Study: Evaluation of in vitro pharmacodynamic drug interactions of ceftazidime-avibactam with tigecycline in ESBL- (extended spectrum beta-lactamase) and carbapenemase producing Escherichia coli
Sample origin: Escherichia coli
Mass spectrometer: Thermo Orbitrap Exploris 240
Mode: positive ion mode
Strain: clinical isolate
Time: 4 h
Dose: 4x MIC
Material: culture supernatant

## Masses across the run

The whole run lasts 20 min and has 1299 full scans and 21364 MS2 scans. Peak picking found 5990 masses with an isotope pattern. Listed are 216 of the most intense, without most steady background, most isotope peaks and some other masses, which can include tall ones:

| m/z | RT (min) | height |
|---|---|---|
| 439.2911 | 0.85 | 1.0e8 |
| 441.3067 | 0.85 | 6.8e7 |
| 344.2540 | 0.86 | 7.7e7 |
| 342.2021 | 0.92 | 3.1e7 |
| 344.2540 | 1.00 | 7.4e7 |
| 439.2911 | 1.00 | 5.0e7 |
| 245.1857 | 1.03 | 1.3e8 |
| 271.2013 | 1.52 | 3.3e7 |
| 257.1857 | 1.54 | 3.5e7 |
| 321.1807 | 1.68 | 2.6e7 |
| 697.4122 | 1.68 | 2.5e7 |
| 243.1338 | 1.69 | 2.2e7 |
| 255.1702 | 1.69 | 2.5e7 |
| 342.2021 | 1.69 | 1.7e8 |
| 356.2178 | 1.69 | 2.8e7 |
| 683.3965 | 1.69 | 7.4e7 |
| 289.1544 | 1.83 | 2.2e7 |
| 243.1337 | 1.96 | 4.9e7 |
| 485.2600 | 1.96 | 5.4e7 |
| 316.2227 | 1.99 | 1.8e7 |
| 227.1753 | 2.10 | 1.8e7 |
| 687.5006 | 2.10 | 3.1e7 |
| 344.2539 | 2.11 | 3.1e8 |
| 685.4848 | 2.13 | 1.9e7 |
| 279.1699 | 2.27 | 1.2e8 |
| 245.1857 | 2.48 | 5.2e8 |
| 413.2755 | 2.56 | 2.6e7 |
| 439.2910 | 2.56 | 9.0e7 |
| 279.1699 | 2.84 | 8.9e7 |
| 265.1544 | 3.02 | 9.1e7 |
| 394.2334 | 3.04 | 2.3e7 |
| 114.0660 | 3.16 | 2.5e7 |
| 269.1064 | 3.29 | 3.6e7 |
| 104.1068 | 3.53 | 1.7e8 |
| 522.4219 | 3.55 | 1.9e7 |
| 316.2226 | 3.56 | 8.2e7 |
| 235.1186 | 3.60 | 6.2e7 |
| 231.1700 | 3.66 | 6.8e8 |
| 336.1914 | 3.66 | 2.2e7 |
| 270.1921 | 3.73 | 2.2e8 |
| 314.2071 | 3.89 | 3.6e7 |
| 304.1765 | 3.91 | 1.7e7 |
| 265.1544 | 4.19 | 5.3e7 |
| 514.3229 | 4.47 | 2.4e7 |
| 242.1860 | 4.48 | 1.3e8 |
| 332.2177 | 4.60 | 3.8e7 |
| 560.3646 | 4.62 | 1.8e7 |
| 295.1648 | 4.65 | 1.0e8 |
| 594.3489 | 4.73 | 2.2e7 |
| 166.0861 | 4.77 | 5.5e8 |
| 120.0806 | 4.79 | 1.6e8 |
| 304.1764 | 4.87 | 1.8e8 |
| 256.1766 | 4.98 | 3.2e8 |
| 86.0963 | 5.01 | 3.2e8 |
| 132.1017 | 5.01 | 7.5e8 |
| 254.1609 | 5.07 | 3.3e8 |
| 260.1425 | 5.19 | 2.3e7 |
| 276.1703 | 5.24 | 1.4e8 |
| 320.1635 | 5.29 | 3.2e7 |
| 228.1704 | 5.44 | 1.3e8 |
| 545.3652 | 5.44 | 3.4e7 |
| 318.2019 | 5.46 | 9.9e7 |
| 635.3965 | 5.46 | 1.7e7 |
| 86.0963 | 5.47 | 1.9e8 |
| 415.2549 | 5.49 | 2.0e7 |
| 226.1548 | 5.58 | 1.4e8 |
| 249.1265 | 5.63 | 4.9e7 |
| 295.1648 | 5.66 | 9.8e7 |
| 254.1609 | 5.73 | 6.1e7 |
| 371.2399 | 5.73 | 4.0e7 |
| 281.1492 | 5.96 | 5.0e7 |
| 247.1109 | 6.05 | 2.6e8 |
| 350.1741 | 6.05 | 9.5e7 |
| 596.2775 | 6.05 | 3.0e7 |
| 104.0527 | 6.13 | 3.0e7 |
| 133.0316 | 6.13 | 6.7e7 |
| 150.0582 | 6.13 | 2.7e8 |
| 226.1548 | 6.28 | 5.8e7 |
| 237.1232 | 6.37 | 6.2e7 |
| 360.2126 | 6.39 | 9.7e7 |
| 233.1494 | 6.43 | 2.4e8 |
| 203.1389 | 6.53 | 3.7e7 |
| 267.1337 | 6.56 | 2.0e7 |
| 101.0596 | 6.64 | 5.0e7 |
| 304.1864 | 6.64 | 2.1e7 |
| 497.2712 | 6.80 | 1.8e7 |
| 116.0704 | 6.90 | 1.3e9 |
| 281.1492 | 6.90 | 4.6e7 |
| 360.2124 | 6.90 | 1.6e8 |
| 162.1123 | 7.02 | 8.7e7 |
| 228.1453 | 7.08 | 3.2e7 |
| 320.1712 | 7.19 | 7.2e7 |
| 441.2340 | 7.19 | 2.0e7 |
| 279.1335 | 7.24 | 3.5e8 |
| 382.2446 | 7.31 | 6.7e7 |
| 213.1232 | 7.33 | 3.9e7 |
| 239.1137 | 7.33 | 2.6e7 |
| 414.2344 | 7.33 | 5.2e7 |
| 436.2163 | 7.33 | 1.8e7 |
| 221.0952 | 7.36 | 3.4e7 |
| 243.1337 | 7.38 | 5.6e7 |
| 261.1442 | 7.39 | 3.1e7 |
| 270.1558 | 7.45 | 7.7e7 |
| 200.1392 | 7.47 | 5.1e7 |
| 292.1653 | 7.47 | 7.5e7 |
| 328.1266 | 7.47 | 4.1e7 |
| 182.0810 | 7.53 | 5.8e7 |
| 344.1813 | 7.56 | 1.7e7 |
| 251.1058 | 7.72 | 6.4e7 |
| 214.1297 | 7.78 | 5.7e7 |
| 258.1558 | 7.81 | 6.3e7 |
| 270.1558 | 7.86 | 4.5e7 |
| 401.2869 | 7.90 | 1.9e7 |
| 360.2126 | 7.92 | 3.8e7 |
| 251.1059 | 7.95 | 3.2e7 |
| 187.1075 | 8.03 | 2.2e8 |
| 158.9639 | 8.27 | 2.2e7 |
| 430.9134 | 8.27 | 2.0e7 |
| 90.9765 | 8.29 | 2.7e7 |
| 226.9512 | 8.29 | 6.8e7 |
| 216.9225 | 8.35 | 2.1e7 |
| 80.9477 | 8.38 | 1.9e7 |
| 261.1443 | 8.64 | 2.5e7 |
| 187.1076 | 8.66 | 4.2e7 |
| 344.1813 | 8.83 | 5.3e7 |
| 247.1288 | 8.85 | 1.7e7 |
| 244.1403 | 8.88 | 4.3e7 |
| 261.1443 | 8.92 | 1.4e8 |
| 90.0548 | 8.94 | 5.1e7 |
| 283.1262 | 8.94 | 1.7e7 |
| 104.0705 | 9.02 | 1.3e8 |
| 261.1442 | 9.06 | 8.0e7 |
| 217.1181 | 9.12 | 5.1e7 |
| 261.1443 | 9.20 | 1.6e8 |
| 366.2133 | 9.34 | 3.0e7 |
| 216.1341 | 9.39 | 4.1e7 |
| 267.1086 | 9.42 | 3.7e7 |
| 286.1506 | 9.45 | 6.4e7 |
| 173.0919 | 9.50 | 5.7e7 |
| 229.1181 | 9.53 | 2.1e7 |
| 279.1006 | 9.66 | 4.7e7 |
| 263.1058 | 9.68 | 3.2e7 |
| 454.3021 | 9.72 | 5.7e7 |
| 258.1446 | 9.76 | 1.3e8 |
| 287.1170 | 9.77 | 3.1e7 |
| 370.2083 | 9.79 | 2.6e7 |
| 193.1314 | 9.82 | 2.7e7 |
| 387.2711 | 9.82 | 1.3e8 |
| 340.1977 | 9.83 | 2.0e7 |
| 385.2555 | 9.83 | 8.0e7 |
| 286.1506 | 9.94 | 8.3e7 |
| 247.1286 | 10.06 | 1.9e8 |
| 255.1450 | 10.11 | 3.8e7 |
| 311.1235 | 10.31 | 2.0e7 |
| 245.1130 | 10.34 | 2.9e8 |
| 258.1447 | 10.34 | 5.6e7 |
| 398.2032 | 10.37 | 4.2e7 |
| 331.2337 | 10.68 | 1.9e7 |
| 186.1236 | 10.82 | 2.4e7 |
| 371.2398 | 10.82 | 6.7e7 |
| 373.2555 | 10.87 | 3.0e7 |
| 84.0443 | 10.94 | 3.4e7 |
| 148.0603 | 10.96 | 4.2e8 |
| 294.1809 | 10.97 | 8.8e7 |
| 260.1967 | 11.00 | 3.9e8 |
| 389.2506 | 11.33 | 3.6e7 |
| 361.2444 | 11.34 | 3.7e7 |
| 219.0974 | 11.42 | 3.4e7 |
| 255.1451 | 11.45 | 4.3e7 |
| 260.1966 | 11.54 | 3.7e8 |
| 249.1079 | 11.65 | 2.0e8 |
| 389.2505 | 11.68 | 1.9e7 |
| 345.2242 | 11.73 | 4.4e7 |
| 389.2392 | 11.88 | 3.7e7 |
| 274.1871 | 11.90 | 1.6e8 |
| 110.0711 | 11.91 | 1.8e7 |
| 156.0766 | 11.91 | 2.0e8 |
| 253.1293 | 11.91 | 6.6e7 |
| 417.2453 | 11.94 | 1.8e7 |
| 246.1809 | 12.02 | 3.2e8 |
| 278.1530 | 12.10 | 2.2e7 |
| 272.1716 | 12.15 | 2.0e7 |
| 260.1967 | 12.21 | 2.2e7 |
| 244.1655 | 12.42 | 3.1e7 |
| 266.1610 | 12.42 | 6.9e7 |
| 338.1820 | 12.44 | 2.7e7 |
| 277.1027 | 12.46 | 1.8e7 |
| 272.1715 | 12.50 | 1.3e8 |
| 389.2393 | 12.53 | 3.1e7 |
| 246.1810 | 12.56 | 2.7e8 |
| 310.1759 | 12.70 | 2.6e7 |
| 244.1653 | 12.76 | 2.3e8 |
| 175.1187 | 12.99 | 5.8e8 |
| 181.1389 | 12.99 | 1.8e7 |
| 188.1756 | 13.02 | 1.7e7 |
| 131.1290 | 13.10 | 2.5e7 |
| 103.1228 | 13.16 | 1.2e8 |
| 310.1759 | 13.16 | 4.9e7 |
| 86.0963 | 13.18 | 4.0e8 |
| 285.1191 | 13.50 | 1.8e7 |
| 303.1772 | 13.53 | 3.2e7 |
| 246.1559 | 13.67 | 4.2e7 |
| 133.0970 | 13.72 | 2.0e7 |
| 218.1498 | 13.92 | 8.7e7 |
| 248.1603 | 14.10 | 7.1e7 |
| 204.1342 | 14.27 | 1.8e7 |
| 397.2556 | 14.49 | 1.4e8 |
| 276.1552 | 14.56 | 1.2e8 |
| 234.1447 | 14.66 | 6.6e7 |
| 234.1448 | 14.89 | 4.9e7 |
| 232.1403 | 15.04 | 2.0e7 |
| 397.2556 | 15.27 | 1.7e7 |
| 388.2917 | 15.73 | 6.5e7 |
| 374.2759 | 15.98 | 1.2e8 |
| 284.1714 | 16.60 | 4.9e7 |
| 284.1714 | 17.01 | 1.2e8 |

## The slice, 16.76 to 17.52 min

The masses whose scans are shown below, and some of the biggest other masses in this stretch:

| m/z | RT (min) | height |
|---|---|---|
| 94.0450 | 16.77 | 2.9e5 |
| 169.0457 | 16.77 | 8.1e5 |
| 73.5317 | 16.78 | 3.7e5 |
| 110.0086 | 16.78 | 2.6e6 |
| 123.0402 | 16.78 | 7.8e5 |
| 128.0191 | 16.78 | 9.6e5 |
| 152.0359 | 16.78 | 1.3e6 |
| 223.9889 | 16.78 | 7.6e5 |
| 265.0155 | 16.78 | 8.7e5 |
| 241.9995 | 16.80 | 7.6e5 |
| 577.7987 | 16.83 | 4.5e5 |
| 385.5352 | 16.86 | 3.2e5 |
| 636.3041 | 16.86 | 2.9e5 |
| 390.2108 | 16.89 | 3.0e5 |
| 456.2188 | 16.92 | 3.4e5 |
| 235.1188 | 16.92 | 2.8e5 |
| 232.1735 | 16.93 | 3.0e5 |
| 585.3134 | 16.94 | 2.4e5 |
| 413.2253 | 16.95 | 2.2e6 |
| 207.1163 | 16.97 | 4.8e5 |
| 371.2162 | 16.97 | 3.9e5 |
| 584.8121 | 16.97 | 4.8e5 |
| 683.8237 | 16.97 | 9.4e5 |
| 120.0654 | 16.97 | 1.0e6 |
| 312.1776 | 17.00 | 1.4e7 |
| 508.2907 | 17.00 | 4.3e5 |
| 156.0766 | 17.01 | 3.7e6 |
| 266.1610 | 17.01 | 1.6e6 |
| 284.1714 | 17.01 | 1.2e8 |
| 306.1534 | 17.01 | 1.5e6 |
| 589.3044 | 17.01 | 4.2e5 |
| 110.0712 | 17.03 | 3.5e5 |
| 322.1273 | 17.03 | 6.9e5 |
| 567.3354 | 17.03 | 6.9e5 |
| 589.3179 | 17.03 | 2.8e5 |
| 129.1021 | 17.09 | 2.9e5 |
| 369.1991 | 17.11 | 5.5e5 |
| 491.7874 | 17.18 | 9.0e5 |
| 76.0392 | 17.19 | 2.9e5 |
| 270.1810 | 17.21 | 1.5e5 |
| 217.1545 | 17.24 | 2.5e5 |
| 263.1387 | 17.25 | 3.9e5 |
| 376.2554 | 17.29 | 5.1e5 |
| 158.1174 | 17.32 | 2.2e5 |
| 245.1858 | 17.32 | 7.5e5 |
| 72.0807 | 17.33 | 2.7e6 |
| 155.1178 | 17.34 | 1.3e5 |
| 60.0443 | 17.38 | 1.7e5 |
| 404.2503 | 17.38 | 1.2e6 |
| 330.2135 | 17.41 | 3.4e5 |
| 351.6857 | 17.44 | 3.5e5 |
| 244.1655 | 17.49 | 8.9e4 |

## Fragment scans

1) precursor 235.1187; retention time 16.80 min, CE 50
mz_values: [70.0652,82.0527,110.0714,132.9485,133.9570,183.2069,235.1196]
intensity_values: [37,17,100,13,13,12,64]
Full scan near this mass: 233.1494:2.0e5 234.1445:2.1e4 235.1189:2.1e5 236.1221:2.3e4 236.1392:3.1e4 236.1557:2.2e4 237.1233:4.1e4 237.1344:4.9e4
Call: Likely Cyclo(his-pro), O=C1C(Cc2cnc[nH]2)N=C(O)C2CCCN12 (C11H14N4O2, [M+H]+). Likely class: Carboxylic acids and derivatives.
Peak assignments: m/z 70.0652 C4H8N+ pyrrolinium (proline/pyrrolidine immonium); m/z 110.0714 C5H8N3+ histidine immonium; m/z 235.1196 precursor
Structure candidates for C11H14N4O2 [M+H]+, most likely first: Cyclo(his-pro), O=C1C(Cc2cnc[nH]2)N=C(O)C2CCCN12, p=83%; something else, p=17%

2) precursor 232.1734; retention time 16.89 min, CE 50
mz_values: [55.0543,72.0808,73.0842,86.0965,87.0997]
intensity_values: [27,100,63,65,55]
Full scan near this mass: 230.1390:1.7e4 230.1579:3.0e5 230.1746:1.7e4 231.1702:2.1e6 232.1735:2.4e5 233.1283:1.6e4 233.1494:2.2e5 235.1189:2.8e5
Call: [M+H]+ of C11H22N2O3; a weak lead is ValylIsoleucine, CCC(C)C(NC(=O)C(N)C(C)C)C(=O)O or something close to it. What was isolated is the M+1 isotope of that ion.

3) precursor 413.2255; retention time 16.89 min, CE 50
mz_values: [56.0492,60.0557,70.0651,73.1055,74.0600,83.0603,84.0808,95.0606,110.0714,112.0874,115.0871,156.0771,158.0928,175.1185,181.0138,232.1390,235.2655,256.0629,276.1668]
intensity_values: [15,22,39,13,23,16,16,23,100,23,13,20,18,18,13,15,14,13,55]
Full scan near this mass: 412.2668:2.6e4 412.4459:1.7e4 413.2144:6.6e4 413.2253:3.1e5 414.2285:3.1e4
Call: [M+H]+ of C16H28N8O5; a weak lead is CC(O)C(N)C(=O)NC(CCCN=C(N)N)C(=O)NC(Cc1cnc[nH]1)C(=O)O or something close to it. Likely class: Polypeptides.
Peak assignments: m/z 56.0492 C3H6N+; m/z 70.0651 C4H8N+; m/z 74.0600 C3H8NO+; m/z 83.0603 C4H7N2+; m/z 84.0808 C5H10N+; m/z 95.0606 C5H7N2+; m/z 110.0714 C5H8N3+; m/z 112.0874 C5H10N3+; m/z 115.0871 C5H11N2O+; m/z 156.0771 C6H10N3O2+; m/z 158.0928 C6H12N3O2+; m/z 175.1185 C6H15N4O2+; m/z 181.0138 C8H5O5+; m/z 276.1668 C10H22N5O4+ (C6H7N3O lost)

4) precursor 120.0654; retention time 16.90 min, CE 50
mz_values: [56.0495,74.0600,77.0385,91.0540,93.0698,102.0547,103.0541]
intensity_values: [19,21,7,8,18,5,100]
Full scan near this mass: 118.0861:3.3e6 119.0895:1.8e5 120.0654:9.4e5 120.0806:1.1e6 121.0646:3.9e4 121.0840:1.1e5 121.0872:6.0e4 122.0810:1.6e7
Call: Ion formula C4H10NO3+; adduct and structure open. The spectrum may be mixed.

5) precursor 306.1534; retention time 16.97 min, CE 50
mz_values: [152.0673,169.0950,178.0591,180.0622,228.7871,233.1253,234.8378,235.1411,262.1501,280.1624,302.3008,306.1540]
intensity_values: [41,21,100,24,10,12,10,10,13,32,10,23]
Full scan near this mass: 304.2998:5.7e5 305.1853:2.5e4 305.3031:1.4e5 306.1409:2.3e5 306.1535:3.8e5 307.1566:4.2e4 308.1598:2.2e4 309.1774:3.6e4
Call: Ion C12H21N5NaO3+, likely [M+Na]+ of C12H21N5O3; structure open. Likely class: Carboxylic acids and derivatives.
Peak assignments: m/z 152.0673 C6H11NNaO2+ (C6H10N4O lost); m/z 169.0950 C6H14N2NaO2+ (C6H7N3O lost); m/z 178.0591 C6H9N3NaO2+ (C6H12N2O lost); m/z 233.1253 C11H18N2NaO2+ (CH3N3O lost); m/z 235.1411 C11H20N2NaO2+ (CHN3O lost); m/z 306.1540 precursor
Structure candidates for C12H21N5O3 [M+Na]+, most likely first: lysylhistidine, NCCCCC(N)C(=O)NC(Cc1cnc[nH]1)C(=O)O, p=28%; Histidinyl-Lysine, NCCCCC(NC(=O)C(N)Cc1c[nH]cn1)C(=O)O, p=6%; something else, p=66%

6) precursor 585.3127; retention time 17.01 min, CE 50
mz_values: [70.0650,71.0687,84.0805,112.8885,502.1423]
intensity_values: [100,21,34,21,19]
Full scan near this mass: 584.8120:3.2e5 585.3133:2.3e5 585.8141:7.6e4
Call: Fragments with one fitting formula: 84.0805 C5H10N+, 70.0650 C4H8N+.

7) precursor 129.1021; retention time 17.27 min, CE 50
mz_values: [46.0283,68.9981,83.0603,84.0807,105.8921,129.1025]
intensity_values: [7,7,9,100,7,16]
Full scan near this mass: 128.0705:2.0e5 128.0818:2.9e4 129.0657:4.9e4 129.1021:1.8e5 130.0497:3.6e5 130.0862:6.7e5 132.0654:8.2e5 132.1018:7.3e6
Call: Ion formula C6H13N2O+; adduct and structure open. Possibly formed in the source.
Peak assignments: m/z 46.0283 CH4NO+ (C5H9N lost); m/z 83.0603 C4H7N2+ (C2H6O lost); m/z 84.0807 C5H10N+ (CH3NO lost); m/z 129.1025 precursor

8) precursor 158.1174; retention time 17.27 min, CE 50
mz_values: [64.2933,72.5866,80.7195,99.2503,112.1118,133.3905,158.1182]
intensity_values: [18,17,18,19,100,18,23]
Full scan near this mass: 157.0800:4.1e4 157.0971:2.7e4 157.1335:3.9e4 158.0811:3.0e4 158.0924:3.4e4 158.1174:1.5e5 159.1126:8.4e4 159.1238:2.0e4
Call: Ion formula C8H16NO2+; adduct and structure open. This scan alone may not settle the call.
Peak assignments: m/z 112.1118 C7H14N+ (CH2O2 lost); m/z 158.1182 precursor

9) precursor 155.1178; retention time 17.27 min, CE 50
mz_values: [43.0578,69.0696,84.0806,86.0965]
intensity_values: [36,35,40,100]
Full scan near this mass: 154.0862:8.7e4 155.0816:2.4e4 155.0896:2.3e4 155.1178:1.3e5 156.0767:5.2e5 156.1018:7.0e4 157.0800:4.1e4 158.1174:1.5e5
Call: Ion C8H15N2O+, likely [M+H]+ of C8H14N2O; structure open. Likely class: Carboxylic acids and derivatives.
Peak assignments: m/z 69.0696 C5H9+ (C3H6N2O lost); m/z 84.0806 C5H10N+ (C3H5NO lost); m/z 86.0965 C5H12N+ (C3H3NO lost)

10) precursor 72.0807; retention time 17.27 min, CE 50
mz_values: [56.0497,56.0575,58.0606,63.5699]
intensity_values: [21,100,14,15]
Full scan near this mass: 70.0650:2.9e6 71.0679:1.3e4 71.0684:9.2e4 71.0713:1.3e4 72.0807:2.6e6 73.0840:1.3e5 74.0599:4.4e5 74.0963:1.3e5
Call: Best ion formula, uncertain: C4H10N+. Some main peaks are unassigned, so the spectrum may be mixed.

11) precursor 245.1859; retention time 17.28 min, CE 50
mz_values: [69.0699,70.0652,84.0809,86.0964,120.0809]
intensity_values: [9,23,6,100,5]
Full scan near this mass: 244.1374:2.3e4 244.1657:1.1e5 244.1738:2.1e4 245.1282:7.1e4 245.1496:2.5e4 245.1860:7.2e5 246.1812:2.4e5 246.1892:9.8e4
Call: [M+H]+ of C12H24N2O3; a weak lead is H-Leu-Ile-OH, CCC(C)C(NC(=O)C(N)CC(C)C)C(=O)O or something close to it. Likely class: Carboxylic acids and derivatives.
Peak assignments: m/z 69.0699 C5H9+ (C7H16N2O3 lost); m/z 70.0652 C4H8N+ (C8H17NO3 lost); m/z 84.0809 C5H10N+ (C7H15NO3 lost); m/z 86.0964 C5H12N+ (C7H13NO3 lost); m/z 120.0809 C8H10N+

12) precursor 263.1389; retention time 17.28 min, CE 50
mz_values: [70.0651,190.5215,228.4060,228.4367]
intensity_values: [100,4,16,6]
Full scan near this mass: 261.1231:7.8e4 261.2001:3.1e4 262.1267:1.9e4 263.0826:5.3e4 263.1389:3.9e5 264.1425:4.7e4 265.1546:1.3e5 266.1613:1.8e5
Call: Ion C14H19N2O3+, likely [M+H]+ of C14H18N2O3; structure open. This scan alone may not settle the call.
Peak assignments: m/z 70.0651 C4H8N+ (C10H11NO3 lost)
Structure candidates for C14H18N2O3 [M+H]+, most likely first: Prolylyphenylalanine, O=C(O)C(Cc1ccccc1)NC(=O)C1CCCN1, p=29%; something else, p=71%

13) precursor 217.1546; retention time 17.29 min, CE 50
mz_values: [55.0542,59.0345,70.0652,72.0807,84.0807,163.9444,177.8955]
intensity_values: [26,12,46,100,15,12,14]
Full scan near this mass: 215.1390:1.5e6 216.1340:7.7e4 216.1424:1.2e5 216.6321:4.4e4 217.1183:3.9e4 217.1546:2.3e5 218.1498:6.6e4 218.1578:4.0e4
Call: Ion C10H21N2O3+, likely [M+H]+ of C10H20N2O3; structure open.
Peak assignments: m/z 55.0542 C4H7+ (C6H14N2O3 lost); m/z 70.0652 C4H8N+ (C6H13NO3 lost); m/z 72.0807 C4H10N+ (C6H11NO3 lost); m/z 84.0807 C5H10N+ (C5H11NO3 lost)
Structure candidates for C10H20N2O3 [M+H]+, most likely first: Valylvaline, CC(C)C(N)C(=O)NC(C(=O)O)C(C)C, p=12%; something else, p=88%

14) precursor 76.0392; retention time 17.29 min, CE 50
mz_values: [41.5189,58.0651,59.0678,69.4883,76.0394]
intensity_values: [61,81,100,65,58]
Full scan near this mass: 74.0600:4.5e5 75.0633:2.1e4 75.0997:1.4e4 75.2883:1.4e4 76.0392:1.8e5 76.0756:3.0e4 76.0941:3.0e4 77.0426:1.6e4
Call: Best ion formula, uncertain: C2H6NO2+. Some main peaks are unassigned, so the spectrum may be mixed.

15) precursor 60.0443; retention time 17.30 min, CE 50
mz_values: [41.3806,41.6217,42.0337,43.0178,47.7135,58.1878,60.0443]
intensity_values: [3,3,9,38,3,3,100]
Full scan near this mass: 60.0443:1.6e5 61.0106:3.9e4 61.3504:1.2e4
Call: [M+H]+ of C2H5NO; a weak lead is Acetamide, CC(N)=O or something close to it.
Peak assignments: m/z 42.0337 C2H4N+ (H2O lost); m/z 43.0178 C2H3O+ (NH3 lost); m/z 60.0443 precursor
Structure candidates for C2H5NO [M+H]+, most likely first: Acetamide, CC(N)=O, p=48%; something else, p=52%

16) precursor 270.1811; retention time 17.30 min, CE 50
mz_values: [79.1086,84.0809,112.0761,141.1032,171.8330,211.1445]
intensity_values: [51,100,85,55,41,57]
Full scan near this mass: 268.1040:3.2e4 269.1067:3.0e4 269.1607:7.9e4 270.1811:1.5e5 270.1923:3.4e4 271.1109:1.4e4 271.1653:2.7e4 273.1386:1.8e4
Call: Best ion formula, uncertain: C13H24N3O3+.
Peak assignments: m/z 84.0809 C5H10N+ (C8H14N2O3 lost); m/z 112.0761 C6H10NO+ (C7H14N2O2 lost); m/z 211.1445 C11H19N2O2+ (C2H5NO lost)

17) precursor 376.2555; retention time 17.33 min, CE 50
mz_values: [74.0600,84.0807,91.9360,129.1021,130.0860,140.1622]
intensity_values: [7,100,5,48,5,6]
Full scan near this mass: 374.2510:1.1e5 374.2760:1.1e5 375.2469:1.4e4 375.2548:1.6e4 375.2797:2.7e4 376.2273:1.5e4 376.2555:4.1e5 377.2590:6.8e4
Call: Ion C16H34N5O5+, likely [M+H]+ of C16H33N5O5; structure open. Likely class: Polypeptides.
Peak assignments: m/z 74.0600 C3H8NO+; m/z 84.0807 C5H10N+; m/z 129.1021 C6H13N2O+; m/z 130.0860 C6H12NO2+
Structure candidates for C16H33N5O5 [M+H]+, most likely first: lysylthreonyllysine, CC(O)C(NC(=O)C(N)CCCCN)C(=O)NC(CCCCN)C(=O)O, p=21%; threonyllysyllysine, CC(O)C(N)C(=O)NC(CCCCN)C(=O)NC(CCCCN)C(=O)O, p=6%; something else, p=73%

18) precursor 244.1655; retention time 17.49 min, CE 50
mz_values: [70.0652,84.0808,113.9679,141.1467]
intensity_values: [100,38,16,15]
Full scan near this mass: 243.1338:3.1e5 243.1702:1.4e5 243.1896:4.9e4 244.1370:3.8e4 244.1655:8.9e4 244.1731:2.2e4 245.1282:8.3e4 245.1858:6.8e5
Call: Ion C11H22N3O3+, likely [M+H]+ of C11H21N3O3; structure open. Likely class: Carboxylic acids and derivatives. The spectrum may be mixed.
Peak assignments: m/z 70.0652 C4H8N+ (C7H14N2O3 lost); m/z 84.0808 C5H10N+ (C6H12N2O3 lost)
Structure candidates for C11H21N3O3 [M+H]+, most likely first: Lysylproline, NCCCCC(N)C(=O)N1CCCC1C(=O)O, p=13%; prolyllysine, NCCCCC(NC(=O)C1CCCN1)C(=O)O, p=11%; N6-Prolyl-Lysine, NC(CCCCNC(=O)C1CCCN1)C(=O)O, p=7%; something else, p=69%

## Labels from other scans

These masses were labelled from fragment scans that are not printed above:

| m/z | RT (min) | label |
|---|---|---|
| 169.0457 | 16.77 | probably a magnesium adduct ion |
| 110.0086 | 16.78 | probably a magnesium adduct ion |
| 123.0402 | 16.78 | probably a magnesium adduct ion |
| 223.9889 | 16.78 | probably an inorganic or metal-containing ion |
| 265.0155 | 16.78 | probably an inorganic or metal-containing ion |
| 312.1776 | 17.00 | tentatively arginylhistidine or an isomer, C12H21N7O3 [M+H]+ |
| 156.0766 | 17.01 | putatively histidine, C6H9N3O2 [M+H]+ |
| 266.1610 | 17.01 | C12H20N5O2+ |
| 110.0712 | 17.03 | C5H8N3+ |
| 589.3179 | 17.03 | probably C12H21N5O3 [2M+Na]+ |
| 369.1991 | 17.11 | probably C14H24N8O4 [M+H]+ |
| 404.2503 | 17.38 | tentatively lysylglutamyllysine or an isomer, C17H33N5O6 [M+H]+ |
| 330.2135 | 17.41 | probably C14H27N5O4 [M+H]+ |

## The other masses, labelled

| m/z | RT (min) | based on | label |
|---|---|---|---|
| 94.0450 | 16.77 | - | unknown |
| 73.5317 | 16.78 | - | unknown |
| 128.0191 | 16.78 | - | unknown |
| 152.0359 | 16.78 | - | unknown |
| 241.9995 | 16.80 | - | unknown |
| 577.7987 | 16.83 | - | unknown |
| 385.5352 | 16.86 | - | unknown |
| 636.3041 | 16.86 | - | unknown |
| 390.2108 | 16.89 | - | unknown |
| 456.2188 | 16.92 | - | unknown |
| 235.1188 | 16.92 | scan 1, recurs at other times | likely Cyclo(his-pro), C11H14N4O2 [M+H]+ (perhaps background, or a peak's tail) |
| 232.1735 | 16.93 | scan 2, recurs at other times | perhaps an isotope peak of C11H23N2O3+ (perhaps background, or a peak's tail) |
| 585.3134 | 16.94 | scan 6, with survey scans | probably an isotope peak of 584.8121 |
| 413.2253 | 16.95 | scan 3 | tentatively CC(O)C(N)C(=O)NC(CCCN=C(N)N)C(=O)NC(Cc1cnc[nH]1)C(=O)O or an isomer, C16H28N8O5 [M+H]+ |
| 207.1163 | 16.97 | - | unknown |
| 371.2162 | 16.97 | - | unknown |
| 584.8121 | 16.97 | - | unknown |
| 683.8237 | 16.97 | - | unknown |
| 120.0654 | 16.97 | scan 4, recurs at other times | probably C4H10NO3+ (the spectrum may be mixed) (perhaps background, or a peak's tail) |
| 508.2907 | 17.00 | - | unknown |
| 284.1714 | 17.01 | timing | probably [M+H]+ of the molecule that gives 306.1534 (C12H21N5O3) |
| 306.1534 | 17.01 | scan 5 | probably C12H21N5O3 [M+Na]+ |
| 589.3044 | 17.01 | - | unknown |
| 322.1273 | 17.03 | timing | probably [M+K]+ of the molecule that gives 306.1534 (C12H21N5O3) |
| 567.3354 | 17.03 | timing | probably [2M+H]+ of the molecule that gives 589.3179 (C12H21N5O3) |
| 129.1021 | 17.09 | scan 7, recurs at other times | C6H13N2O+ (perhaps background, or a peak's tail) |
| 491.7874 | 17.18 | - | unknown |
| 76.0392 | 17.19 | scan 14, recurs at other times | tentatively C2H6NO2+ (the spectrum may be mixed) (perhaps background, or a peak's tail) |
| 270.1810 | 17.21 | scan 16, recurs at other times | tentatively C13H24N3O3+ (perhaps background, or a peak's tail) |
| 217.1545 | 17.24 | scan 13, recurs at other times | probably C10H20N2O3 [M+H]+ (perhaps background, or a peak's tail) |
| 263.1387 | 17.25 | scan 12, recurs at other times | probably C14H18N2O3 [M+H]+ (perhaps background, or a peak's tail) |
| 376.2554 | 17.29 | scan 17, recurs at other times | probably C16H33N5O5 [M+H]+ (perhaps background, or a peak's tail) |
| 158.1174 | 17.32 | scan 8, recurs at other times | probably C8H16NO2+ (perhaps background, or a peak's tail) |
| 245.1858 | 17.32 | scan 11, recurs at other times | tentatively H-Leu-Ile-OH or an isomer, C12H24N2O3 [M+H]+ (perhaps background, or a peak's tail) |
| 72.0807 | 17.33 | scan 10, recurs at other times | tentatively C4H10N+ (the spectrum may be mixed) (perhaps background, or a peak's tail) |
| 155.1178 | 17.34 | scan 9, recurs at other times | probably C8H14N2O [M+H]+ (perhaps background, or a peak's tail) |
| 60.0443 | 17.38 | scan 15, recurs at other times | tentatively Acetamide or an isomer, C2H5NO [M+H]+ (perhaps background, or a peak's tail) |
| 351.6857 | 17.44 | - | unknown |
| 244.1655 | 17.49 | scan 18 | probably C11H21N3O3 [M+H]+ (the spectrum may be mixed) |

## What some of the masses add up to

- At 17.01 min, 3 masses probably come from one molecule, C12H21N5O3: 306.1534 [M+Na]+, 284.1714 [M+H]+ and 322.1273 [M+K]+.
- At 17.03 min, 2 masses probably come from one molecule, C12H21N5O3: 589.3179 [2M+Na]+ and 567.3354 [2M+H]+.